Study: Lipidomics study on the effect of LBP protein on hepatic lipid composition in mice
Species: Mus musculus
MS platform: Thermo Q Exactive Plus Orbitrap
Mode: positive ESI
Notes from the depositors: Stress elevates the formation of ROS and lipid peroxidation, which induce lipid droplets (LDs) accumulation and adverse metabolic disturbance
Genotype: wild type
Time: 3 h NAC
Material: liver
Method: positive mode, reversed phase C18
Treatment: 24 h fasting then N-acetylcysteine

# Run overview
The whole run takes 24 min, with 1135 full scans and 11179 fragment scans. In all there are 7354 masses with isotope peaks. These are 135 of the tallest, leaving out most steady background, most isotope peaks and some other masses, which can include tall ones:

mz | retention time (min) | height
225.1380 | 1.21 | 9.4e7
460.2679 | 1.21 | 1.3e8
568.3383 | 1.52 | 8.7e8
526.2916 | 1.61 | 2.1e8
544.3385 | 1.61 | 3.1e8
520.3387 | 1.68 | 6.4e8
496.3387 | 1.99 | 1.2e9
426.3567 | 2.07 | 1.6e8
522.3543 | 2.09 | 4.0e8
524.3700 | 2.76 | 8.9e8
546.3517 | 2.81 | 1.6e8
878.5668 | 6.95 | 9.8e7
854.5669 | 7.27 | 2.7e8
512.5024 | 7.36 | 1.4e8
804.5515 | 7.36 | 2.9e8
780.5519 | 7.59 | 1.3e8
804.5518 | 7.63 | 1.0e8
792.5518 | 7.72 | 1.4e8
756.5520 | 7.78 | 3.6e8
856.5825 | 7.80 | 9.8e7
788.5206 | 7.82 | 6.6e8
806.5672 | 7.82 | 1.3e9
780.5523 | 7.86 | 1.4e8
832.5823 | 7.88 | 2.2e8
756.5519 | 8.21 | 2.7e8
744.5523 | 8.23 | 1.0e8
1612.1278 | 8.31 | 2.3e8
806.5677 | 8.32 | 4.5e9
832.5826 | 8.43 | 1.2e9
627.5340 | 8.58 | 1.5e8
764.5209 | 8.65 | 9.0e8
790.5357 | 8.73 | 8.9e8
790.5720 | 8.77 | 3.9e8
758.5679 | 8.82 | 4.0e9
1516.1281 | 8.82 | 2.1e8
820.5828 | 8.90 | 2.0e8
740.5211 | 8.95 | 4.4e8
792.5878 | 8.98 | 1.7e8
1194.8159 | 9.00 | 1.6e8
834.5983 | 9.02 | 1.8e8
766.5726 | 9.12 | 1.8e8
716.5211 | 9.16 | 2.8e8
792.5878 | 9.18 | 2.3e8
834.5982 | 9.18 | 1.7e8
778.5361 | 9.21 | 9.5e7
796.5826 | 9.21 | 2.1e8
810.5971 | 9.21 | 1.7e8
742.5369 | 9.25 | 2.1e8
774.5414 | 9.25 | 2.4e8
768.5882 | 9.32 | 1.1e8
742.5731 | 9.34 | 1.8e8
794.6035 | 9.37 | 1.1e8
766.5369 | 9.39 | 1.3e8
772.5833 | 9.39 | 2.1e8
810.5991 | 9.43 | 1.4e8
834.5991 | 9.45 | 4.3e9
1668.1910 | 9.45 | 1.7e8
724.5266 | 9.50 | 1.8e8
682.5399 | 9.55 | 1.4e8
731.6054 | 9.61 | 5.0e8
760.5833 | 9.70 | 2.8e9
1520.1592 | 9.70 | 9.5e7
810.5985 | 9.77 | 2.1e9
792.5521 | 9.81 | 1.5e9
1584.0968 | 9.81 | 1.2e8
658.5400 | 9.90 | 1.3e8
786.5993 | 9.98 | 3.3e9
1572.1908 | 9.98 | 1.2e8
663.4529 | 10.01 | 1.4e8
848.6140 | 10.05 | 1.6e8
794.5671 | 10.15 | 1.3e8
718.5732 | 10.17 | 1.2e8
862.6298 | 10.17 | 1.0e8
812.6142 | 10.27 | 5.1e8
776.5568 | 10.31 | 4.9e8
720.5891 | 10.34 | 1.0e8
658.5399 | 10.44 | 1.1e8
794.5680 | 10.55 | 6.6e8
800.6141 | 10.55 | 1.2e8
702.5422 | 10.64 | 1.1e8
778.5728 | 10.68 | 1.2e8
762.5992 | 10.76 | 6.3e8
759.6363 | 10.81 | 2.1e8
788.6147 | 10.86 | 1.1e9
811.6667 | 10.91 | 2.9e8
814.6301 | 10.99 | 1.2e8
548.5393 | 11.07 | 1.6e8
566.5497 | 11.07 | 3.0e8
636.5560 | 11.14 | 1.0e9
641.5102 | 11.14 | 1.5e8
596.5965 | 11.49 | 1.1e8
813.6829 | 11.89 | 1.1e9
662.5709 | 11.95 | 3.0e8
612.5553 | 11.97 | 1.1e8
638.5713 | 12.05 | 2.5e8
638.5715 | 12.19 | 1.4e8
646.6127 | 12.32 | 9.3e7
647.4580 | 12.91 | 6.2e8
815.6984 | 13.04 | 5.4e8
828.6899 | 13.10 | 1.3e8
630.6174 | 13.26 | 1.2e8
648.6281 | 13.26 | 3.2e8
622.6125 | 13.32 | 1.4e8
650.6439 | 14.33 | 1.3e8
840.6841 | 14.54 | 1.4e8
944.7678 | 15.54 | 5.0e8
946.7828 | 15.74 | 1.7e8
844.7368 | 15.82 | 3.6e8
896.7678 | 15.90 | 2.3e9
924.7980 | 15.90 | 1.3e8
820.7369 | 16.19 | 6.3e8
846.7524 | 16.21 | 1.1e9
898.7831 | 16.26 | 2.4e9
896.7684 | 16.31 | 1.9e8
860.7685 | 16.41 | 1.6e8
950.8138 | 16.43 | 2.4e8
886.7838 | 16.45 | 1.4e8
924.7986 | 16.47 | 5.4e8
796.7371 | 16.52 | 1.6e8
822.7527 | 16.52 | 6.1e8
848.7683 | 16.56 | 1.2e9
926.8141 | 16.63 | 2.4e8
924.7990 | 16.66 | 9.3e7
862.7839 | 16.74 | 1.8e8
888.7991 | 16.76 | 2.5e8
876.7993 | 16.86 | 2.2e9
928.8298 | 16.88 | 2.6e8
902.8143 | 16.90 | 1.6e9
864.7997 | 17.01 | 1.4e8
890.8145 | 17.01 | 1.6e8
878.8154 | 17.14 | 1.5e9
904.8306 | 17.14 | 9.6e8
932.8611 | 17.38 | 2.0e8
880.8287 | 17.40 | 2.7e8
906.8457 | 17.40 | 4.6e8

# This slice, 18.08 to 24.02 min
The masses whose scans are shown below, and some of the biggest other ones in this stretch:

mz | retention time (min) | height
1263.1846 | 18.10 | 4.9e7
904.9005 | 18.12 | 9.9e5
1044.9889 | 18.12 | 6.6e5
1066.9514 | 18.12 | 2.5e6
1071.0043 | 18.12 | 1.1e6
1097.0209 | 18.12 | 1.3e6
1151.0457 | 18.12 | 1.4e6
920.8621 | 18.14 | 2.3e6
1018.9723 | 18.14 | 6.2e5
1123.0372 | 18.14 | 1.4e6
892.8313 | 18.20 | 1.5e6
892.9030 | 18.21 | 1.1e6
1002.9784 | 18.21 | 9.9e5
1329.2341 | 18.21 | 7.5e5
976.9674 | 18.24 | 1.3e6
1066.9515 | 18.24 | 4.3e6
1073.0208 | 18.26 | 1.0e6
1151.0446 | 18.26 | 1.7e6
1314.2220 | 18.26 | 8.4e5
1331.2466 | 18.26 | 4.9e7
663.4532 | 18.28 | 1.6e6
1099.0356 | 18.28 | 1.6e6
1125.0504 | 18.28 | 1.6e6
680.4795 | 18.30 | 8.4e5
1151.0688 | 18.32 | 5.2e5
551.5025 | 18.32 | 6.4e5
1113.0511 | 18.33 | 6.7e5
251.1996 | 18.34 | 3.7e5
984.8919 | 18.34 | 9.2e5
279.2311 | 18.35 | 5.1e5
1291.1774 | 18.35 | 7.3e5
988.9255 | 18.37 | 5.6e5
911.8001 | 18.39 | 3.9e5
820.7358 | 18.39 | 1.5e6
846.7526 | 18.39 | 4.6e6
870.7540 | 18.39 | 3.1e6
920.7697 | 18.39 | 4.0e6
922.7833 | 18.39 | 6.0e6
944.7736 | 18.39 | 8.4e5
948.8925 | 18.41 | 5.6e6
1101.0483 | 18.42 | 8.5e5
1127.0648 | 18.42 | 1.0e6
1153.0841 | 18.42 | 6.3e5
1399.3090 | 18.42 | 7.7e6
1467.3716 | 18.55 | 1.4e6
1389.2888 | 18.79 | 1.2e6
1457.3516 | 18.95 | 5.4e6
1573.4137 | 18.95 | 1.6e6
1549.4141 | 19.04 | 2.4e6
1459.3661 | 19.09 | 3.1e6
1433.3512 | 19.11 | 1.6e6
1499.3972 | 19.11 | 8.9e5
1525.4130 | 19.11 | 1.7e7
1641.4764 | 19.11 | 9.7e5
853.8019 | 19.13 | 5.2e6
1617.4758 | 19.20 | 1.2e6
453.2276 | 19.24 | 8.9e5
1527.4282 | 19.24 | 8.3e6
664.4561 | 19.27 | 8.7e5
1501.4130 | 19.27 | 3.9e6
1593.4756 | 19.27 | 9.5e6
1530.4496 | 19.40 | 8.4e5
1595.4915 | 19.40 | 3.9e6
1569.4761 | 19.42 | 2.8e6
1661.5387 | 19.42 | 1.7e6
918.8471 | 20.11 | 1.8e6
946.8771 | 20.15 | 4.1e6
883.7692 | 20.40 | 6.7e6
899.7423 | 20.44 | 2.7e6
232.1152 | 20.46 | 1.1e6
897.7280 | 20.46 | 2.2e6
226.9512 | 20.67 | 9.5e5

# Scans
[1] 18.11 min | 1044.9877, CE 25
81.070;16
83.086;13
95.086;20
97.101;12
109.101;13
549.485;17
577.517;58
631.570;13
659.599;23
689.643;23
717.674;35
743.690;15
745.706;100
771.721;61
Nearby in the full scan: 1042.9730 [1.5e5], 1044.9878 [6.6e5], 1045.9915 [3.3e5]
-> Ion formula C67H130NO6+; adduct and structure open.
Assigned peaks: m/z 81.070 C6H9+; m/z 83.086 C6H11+; m/z 95.086 C7H11+; m/z 97.101 C7H13+; m/z 109.101 C8H13+; m/z 631.570 C41H75O4+; m/z 659.599 C43H79O4+; m/z 689.643 C45H85O4+; m/z 717.674 C47H89O4+; m/z 743.690 C49H91O4+; m/z 745.706 C49H93O4+; m/z 771.721 C51H95O4+

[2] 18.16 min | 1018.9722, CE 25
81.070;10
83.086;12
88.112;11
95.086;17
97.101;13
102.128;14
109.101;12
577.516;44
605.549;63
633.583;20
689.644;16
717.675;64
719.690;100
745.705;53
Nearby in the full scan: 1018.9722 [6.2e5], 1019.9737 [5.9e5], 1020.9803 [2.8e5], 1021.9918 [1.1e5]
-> Ion formula C65H128NO6+; adduct and structure open.
Assigned peaks: m/z 81.070 C6H9+; m/z 83.086 C6H11+; m/z 95.086 C7H11+; m/z 97.101 C7H13+; m/z 109.101 C8H13+; m/z 605.549 C39H73O4+; m/z 633.583 C41H77O4+; m/z 689.644 C45H85O4+; m/z 717.675 C47H89O4+; m/z 719.690 C47H91O4+; m/z 745.705 C49H93O4+

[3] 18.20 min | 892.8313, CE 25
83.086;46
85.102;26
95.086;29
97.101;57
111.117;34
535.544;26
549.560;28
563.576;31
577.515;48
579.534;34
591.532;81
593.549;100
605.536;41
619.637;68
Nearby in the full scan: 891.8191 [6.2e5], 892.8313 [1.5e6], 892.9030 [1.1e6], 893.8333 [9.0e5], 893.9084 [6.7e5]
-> Ion formula C56H110NO6+; adduct and structure open. Class: Glycerolipids.
Assigned peaks: m/z 83.086 C6H11+; m/z 85.102 C6H13+; m/z 95.086 C7H11+; m/z 97.101 C7H13+; m/z 111.117 C8H15+; m/z 535.544 C36H71O2+; m/z 549.560 C37H73O2+; m/z 563.576 C38H75O2+; m/z 579.534 C37H71O4+; m/z 593.549 C38H73O4+; m/z 605.536 C38H71NO4+•; m/z 619.637 C42H83O2+

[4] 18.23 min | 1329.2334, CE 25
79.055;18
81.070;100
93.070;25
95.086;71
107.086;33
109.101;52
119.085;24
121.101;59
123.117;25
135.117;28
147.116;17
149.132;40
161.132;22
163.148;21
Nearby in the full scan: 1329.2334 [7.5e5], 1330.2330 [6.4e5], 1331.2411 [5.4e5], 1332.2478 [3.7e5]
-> Low-mass fragments fit 163.148 C12H19+, 149.132 C11H17+, 147.116 C11H15+, 135.117 C10H15+, 123.117 C9H15+, 121.101 C9H13+, 119.085 C9H11+, 109.101 C8H13+, 107.086 C8H11+, 95.086 C7H11+, 93.070 C7H9+, 81.070 C6H9+, 79.055 C6H7+.

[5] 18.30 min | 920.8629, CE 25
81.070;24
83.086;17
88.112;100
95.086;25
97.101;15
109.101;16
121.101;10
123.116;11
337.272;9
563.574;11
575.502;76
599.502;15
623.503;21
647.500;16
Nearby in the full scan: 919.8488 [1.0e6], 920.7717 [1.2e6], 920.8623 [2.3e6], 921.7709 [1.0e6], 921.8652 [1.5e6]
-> Tentative composition C58H114NO6+.
Assigned peaks: m/z 81.070 C6H9+; m/z 83.086 C6H11+; m/z 95.086 C7H11+; m/z 97.101 C7H13+; m/z 109.101 C8H13+; m/z 121.101 C9H13+; m/z 123.116 C9H15+

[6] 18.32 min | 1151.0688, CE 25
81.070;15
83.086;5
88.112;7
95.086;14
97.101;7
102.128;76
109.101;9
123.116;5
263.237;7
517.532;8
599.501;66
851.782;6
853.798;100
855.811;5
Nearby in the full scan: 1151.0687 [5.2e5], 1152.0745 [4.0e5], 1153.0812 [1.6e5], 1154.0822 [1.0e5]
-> Tentative composition C75H140NO6+.

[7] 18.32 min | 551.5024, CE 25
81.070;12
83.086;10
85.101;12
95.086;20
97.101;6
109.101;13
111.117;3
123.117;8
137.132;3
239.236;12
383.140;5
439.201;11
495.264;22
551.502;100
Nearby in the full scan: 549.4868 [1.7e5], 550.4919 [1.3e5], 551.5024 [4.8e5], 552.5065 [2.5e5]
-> Ion formula C35H67O4+; adduct and structure open. Class: Glycerolipids.
Assigned peaks: m/z 81.070 C6H9+; m/z 83.086 C6H11+; m/z 85.101 C6H13+; m/z 95.086 C7H11+; m/z 97.101 C7H13+; m/z 109.101 C8H13+; m/z 111.117 C8H15+; m/z 123.117 C9H15+; m/z 137.132 C10H17+; m/z 551.502 precursor

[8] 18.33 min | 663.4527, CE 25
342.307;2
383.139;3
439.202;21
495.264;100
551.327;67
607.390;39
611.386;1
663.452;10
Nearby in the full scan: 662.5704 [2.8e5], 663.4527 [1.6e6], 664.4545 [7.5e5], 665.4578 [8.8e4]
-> Ion formula C42H64O4P+; adduct and structure open.

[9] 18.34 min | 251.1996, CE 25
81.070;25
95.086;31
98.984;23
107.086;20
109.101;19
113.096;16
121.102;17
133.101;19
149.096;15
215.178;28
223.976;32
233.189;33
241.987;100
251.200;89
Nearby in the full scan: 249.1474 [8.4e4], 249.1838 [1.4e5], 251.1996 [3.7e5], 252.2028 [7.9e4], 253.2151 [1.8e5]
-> Ion formula C16H27O2+; adduct and structure open.
Assigned peaks: m/z 81.070 C6H9+; m/z 95.086 C7H11+; m/z 107.086 C8H11+; m/z 109.101 C8H13+; m/z 113.096 C7H13O+; m/z 121.102 C9H13+; m/z 133.101 C10H13+; m/z 149.096 C10H13O+; m/z 251.200 precursor

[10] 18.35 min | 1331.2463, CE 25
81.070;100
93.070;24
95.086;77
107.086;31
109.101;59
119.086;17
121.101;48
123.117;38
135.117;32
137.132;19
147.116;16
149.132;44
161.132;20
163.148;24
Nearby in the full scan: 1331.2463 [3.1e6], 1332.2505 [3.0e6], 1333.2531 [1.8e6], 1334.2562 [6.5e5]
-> Low-mass fragments fit 163.148 C12H19+, 161.132 C12H17+, 149.132 C11H17+, 147.116 C11H15+, 137.132 C10H17+, 135.117 C10H15+, 123.117 C9H15+, 121.101 C9H13+, 119.086 C9H11+, 109.101 C8H13+, 107.086 C8H11+, 95.086 C7H11+, 93.070 C7H9+, 81.070 C6H9+.

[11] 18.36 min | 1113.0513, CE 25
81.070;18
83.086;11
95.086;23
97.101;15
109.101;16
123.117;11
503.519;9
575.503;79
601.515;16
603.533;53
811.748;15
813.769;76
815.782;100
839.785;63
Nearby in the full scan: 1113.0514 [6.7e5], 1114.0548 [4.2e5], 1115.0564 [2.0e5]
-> Ion formula C72H138NO6+; adduct and structure open.

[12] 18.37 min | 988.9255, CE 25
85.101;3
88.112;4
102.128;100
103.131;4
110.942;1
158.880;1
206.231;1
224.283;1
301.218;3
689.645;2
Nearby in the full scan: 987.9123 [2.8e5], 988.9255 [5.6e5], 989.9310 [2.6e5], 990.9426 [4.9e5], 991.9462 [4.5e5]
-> Tentative composition C63H122NO6+.

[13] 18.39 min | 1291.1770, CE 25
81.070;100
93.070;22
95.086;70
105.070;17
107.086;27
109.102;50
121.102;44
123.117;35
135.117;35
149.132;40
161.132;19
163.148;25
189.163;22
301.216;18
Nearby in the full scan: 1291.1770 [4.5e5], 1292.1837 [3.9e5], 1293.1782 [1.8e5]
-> Low-mass fragments fit 163.148 C12H19+, 161.132 C12H17+, 149.132 C11H17+, 135.117 C10H15+, 123.117 C9H15+, 121.102 C9H13+, 109.102 C8H13+, 107.086 C8H11+, 105.070 C8H9+, 95.086 C7H11+, 93.070 C7H9+, 81.070 C6H9+.

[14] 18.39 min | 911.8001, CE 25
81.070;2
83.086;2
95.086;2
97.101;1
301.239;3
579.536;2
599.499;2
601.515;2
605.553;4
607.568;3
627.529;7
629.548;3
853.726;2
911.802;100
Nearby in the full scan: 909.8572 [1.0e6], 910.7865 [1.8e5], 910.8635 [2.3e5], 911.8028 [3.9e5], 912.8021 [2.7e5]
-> Tentatively the lipid HexCer 48:2;O2 (C54H103NO8, [M+NH4]+). The call may need more than this one scan.
Assigned peaks: m/z 81.070 C6H9+; m/z 83.086 C6H11+; m/z 95.086 C7H11+; m/z 97.101 C7H13+; m/z 301.239 C20H31NO+•; m/z 579.536 C37H71O4+; m/z 599.499 C34H67N2O6+; m/z 601.515 C34H69N2O6+; m/z 605.553 C39H73O4+; m/z 607.568 C39H75O4+; m/z 627.529 C36H71N2O6+; m/z 629.548 C36H73N2O6+; m/z 853.726 C50H97N2O8+ loss of C4H10; m/z 911.802 precursor

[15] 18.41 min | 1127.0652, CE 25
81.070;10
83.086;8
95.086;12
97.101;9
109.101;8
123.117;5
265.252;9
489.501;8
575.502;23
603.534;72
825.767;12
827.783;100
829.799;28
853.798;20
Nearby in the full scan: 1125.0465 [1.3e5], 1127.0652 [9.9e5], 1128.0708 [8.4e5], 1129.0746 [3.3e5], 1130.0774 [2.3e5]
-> Tentative composition C73H140NO6+.
Assigned peaks: m/z 81.070 C6H9+; m/z 83.086 C6H11+; m/z 95.086 C7H11+; m/z 97.101 C7H13+; m/z 109.101 C8H13+; m/z 123.117 C9H15+; m/z 827.783 C55H103O4+; m/z 829.799 C55H105O4+

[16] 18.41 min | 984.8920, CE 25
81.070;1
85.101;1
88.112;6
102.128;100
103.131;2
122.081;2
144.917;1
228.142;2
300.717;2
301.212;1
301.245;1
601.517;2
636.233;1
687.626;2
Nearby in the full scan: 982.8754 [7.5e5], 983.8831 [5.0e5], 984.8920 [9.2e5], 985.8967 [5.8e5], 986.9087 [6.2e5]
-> Tentative composition C63H118NO6+.

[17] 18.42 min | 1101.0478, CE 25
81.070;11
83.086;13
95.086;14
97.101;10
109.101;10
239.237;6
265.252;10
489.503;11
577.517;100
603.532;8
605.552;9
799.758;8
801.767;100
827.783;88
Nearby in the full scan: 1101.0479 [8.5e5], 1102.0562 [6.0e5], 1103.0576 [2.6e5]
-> Ion formula C71H138NO6+; adduct and structure open.

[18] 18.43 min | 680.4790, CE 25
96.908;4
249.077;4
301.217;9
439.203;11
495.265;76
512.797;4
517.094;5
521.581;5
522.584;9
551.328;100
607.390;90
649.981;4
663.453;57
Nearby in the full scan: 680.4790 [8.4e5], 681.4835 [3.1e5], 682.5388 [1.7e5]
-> Likely Tris(2,4-di-tert-butylphenyl)phosphate, CC(C)(C)c1ccc(OP(=O)(Oc2ccc(C(C)(C)C)cc2C(C)(C)C)Oc2ccc(C(C)(C)C)cc2C(C)(C)C)c(C(C)(C)C)c1 or a close isomer (C42H63O4P, [M+NH4]+).
Possible structures for C42H63O4P [M+NH4]+ (probability): Tris(2,4-di-tert-butylphenyl)phosphate, CC(C)(C)c1ccc(OP(=O)(Oc2ccc(C(C)(C)C)cc2C(C)(C)C)Oc2ccc(C(C)(C)C)cc2C(C)(C)C)c(C(C)(C)C)c1, p=0.36; tris(3,5-ditert-butylphenyl) phosphate, CC(C)(C)c1cc(OP(=O)(Oc2cc(C(C)(C)C)cc(C(C)(C)C)c2)Oc2cc(C(C)(C)C)cc(C(C)(C)C)c2)cc(C(C)(C)C)c1, p=0.04; not listed, p=0.60
Assigned peaks: m/z 439.203 C26H32O4P+; m/z 495.265 C30H40O4P+; m/z 551.328 C34H48O4P+; m/z 607.390 C38H56O4P+ loss of C4H11N; m/z 663.453 C42H64O4P+ loss of NH3

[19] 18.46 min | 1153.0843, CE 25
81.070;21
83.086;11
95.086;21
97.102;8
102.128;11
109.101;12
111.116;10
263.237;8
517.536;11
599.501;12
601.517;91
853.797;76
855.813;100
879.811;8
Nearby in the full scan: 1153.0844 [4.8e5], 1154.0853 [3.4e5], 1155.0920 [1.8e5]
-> Tentative composition C75H142NO6+.

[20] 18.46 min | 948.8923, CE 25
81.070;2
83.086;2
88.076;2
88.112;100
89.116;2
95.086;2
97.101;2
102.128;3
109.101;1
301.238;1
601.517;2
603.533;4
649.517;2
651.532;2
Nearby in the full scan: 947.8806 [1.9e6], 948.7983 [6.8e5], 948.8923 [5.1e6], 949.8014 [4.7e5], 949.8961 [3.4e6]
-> Tentative composition C60H118NO6+. This scan alone may not settle the call.

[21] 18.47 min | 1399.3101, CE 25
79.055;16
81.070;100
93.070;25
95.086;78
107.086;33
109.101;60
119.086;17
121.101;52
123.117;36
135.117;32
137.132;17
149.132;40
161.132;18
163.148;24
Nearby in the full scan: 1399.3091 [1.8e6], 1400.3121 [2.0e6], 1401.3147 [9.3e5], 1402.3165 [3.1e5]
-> Tentative composition C100H168NO+. Another ion of the same compound would help confirm this.
Assigned peaks: m/z 79.055 C6H7+; m/z 81.070 C6H9+; m/z 93.070 C7H9+; m/z 95.086 C7H11+; m/z 107.086 C8H11+; m/z 109.101 C8H13+; m/z 119.086 C9H11+; m/z 121.101 C9H13+; m/z 123.117 C9H15+; m/z 135.117 C10H15+; m/z 137.132 C10H17+; m/z 149.132 C11H17+; m/z 161.132 C12H17+; m/z 163.148 C12H19+

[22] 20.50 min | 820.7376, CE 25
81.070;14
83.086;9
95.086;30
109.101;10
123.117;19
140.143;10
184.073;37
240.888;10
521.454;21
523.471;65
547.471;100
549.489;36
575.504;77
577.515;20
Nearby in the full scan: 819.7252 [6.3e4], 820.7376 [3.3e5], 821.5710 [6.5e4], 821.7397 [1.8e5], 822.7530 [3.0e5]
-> The ion is best explained as C51H98NO6+.
Assigned peaks: m/z 81.070 C6H9+; m/z 83.086 C6H11+; m/z 95.086 C7H11+; m/z 109.101 C8H13+; m/z 123.117 C9H15+; m/z 140.143 C9H18N+; m/z 523.471 C33H63O4+; m/z 547.471 C35H63O4+; m/z 549.489 C35H65O4+; m/z 575.504 C37H67O4+

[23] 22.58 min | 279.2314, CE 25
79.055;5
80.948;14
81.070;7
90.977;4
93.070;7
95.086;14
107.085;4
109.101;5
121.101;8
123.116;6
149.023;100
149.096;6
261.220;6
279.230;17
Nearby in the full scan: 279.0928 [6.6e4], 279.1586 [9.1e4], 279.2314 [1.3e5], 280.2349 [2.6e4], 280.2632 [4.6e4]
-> Ion formula C18H31O2+; adduct and structure open. The spectrum may be mixed.

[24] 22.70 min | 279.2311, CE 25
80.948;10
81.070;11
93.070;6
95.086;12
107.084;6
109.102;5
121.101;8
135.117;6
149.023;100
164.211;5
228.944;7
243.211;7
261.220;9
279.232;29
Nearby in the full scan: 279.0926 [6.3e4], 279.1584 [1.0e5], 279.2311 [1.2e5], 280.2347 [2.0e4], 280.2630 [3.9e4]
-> Ion formula C18H31O2+; adduct and structure open. The spectrum may be mixed.

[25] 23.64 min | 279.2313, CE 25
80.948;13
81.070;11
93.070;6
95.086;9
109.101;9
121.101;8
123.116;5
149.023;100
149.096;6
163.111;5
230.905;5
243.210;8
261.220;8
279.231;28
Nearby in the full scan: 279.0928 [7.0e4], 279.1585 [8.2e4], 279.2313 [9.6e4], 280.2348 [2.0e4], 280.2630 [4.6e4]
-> Ion formula C18H31O2+; adduct and structure open. The spectrum may be mixed.

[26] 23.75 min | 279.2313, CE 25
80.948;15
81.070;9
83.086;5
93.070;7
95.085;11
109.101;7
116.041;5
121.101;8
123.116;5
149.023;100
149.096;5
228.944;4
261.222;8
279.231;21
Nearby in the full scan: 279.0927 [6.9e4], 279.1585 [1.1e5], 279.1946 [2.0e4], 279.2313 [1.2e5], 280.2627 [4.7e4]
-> Ion formula C18H31O2+; adduct and structure open. The spectrum may be mixed.

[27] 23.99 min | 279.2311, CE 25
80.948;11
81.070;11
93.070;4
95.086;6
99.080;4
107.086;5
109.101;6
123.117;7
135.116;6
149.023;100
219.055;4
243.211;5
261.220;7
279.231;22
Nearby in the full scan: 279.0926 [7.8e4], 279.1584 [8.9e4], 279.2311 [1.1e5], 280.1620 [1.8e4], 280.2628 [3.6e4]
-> Ion formula C18H31O2+; adduct and structure open. The spectrum may be mixed.

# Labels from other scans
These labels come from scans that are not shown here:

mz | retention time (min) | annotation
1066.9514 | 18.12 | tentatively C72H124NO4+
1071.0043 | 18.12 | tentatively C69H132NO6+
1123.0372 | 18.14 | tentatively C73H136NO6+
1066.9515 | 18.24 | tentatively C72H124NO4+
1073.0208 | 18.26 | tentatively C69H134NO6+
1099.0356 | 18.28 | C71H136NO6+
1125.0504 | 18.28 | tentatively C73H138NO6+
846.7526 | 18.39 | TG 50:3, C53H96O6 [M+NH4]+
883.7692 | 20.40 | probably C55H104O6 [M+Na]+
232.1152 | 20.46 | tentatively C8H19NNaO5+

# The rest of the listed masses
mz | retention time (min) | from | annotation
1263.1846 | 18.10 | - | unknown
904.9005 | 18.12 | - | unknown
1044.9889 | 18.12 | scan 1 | C67H130NO6+
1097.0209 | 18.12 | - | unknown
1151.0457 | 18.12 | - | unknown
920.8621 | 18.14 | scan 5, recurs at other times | tentatively C58H114NO6+ (perhaps background, or a peak's tail)
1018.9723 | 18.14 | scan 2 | C65H128NO6+
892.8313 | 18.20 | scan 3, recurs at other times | C56H110NO6+ (perhaps background, or a peak's tail)
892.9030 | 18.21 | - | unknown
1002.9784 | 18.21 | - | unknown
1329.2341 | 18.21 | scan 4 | unknown
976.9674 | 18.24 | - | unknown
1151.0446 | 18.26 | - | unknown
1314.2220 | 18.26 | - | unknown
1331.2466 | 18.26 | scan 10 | unknown
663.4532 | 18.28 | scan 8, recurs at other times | probably C42H64O4P+ (perhaps background, or a peak's tail)
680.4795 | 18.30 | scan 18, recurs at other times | likely Tris(2,4-di-tert-butylphenyl)phosphate or an isomer, C42H63O4P [M+NH4]+, usually a lab contaminant (perhaps background, or a peak's tail)
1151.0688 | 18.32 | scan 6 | tentatively C75H140NO6+
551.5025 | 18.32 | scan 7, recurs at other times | C35H67O4+ (perhaps background, or a peak's tail)
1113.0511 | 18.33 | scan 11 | probably C72H138NO6+
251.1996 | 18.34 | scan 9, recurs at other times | C16H27O2+ (perhaps background, or a peak's tail)
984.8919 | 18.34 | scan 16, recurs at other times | tentatively C63H118NO6+ (perhaps background, or a peak's tail)
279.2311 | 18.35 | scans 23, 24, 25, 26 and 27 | probably C18H31O2+ (the spectrum may be mixed)
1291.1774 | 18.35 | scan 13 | unknown
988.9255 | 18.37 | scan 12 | tentatively C63H122NO6+
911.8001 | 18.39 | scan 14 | tentatively HexCer 48:2;O2, C54H103NO8 [M+NH4]+
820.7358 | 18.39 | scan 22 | C51H98NO6+
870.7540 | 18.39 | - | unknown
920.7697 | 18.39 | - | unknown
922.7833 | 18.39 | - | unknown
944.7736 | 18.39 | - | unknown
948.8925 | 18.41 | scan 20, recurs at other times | tentatively C60H118NO6+ (perhaps background, or a peak's tail)
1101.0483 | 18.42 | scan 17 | probably C71H138NO6+
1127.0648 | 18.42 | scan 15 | tentatively C73H140NO6+
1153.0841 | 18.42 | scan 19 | tentatively C75H142NO6+
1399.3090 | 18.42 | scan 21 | tentatively C100H168NO+
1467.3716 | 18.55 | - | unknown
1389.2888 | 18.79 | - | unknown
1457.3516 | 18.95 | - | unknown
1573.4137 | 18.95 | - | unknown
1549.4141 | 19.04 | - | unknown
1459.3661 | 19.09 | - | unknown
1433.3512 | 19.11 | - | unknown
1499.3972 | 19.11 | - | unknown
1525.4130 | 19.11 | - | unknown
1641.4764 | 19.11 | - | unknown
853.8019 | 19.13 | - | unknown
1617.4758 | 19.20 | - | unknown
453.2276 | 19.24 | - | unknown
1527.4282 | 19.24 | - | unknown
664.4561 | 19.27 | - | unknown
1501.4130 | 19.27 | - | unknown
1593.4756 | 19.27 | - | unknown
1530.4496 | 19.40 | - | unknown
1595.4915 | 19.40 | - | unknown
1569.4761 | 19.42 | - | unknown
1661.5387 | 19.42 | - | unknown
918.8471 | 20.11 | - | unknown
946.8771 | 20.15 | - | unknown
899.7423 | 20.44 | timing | probably [M+K]+ of the molecule that gives 883.7692 (C55H104O6)
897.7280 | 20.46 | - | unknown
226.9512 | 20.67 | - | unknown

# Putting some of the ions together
- At 20.40 min, 2 masses probably come from one molecule, C55H104O6: 883.7692 [M+Na]+ and 899.7423 [M+K]+.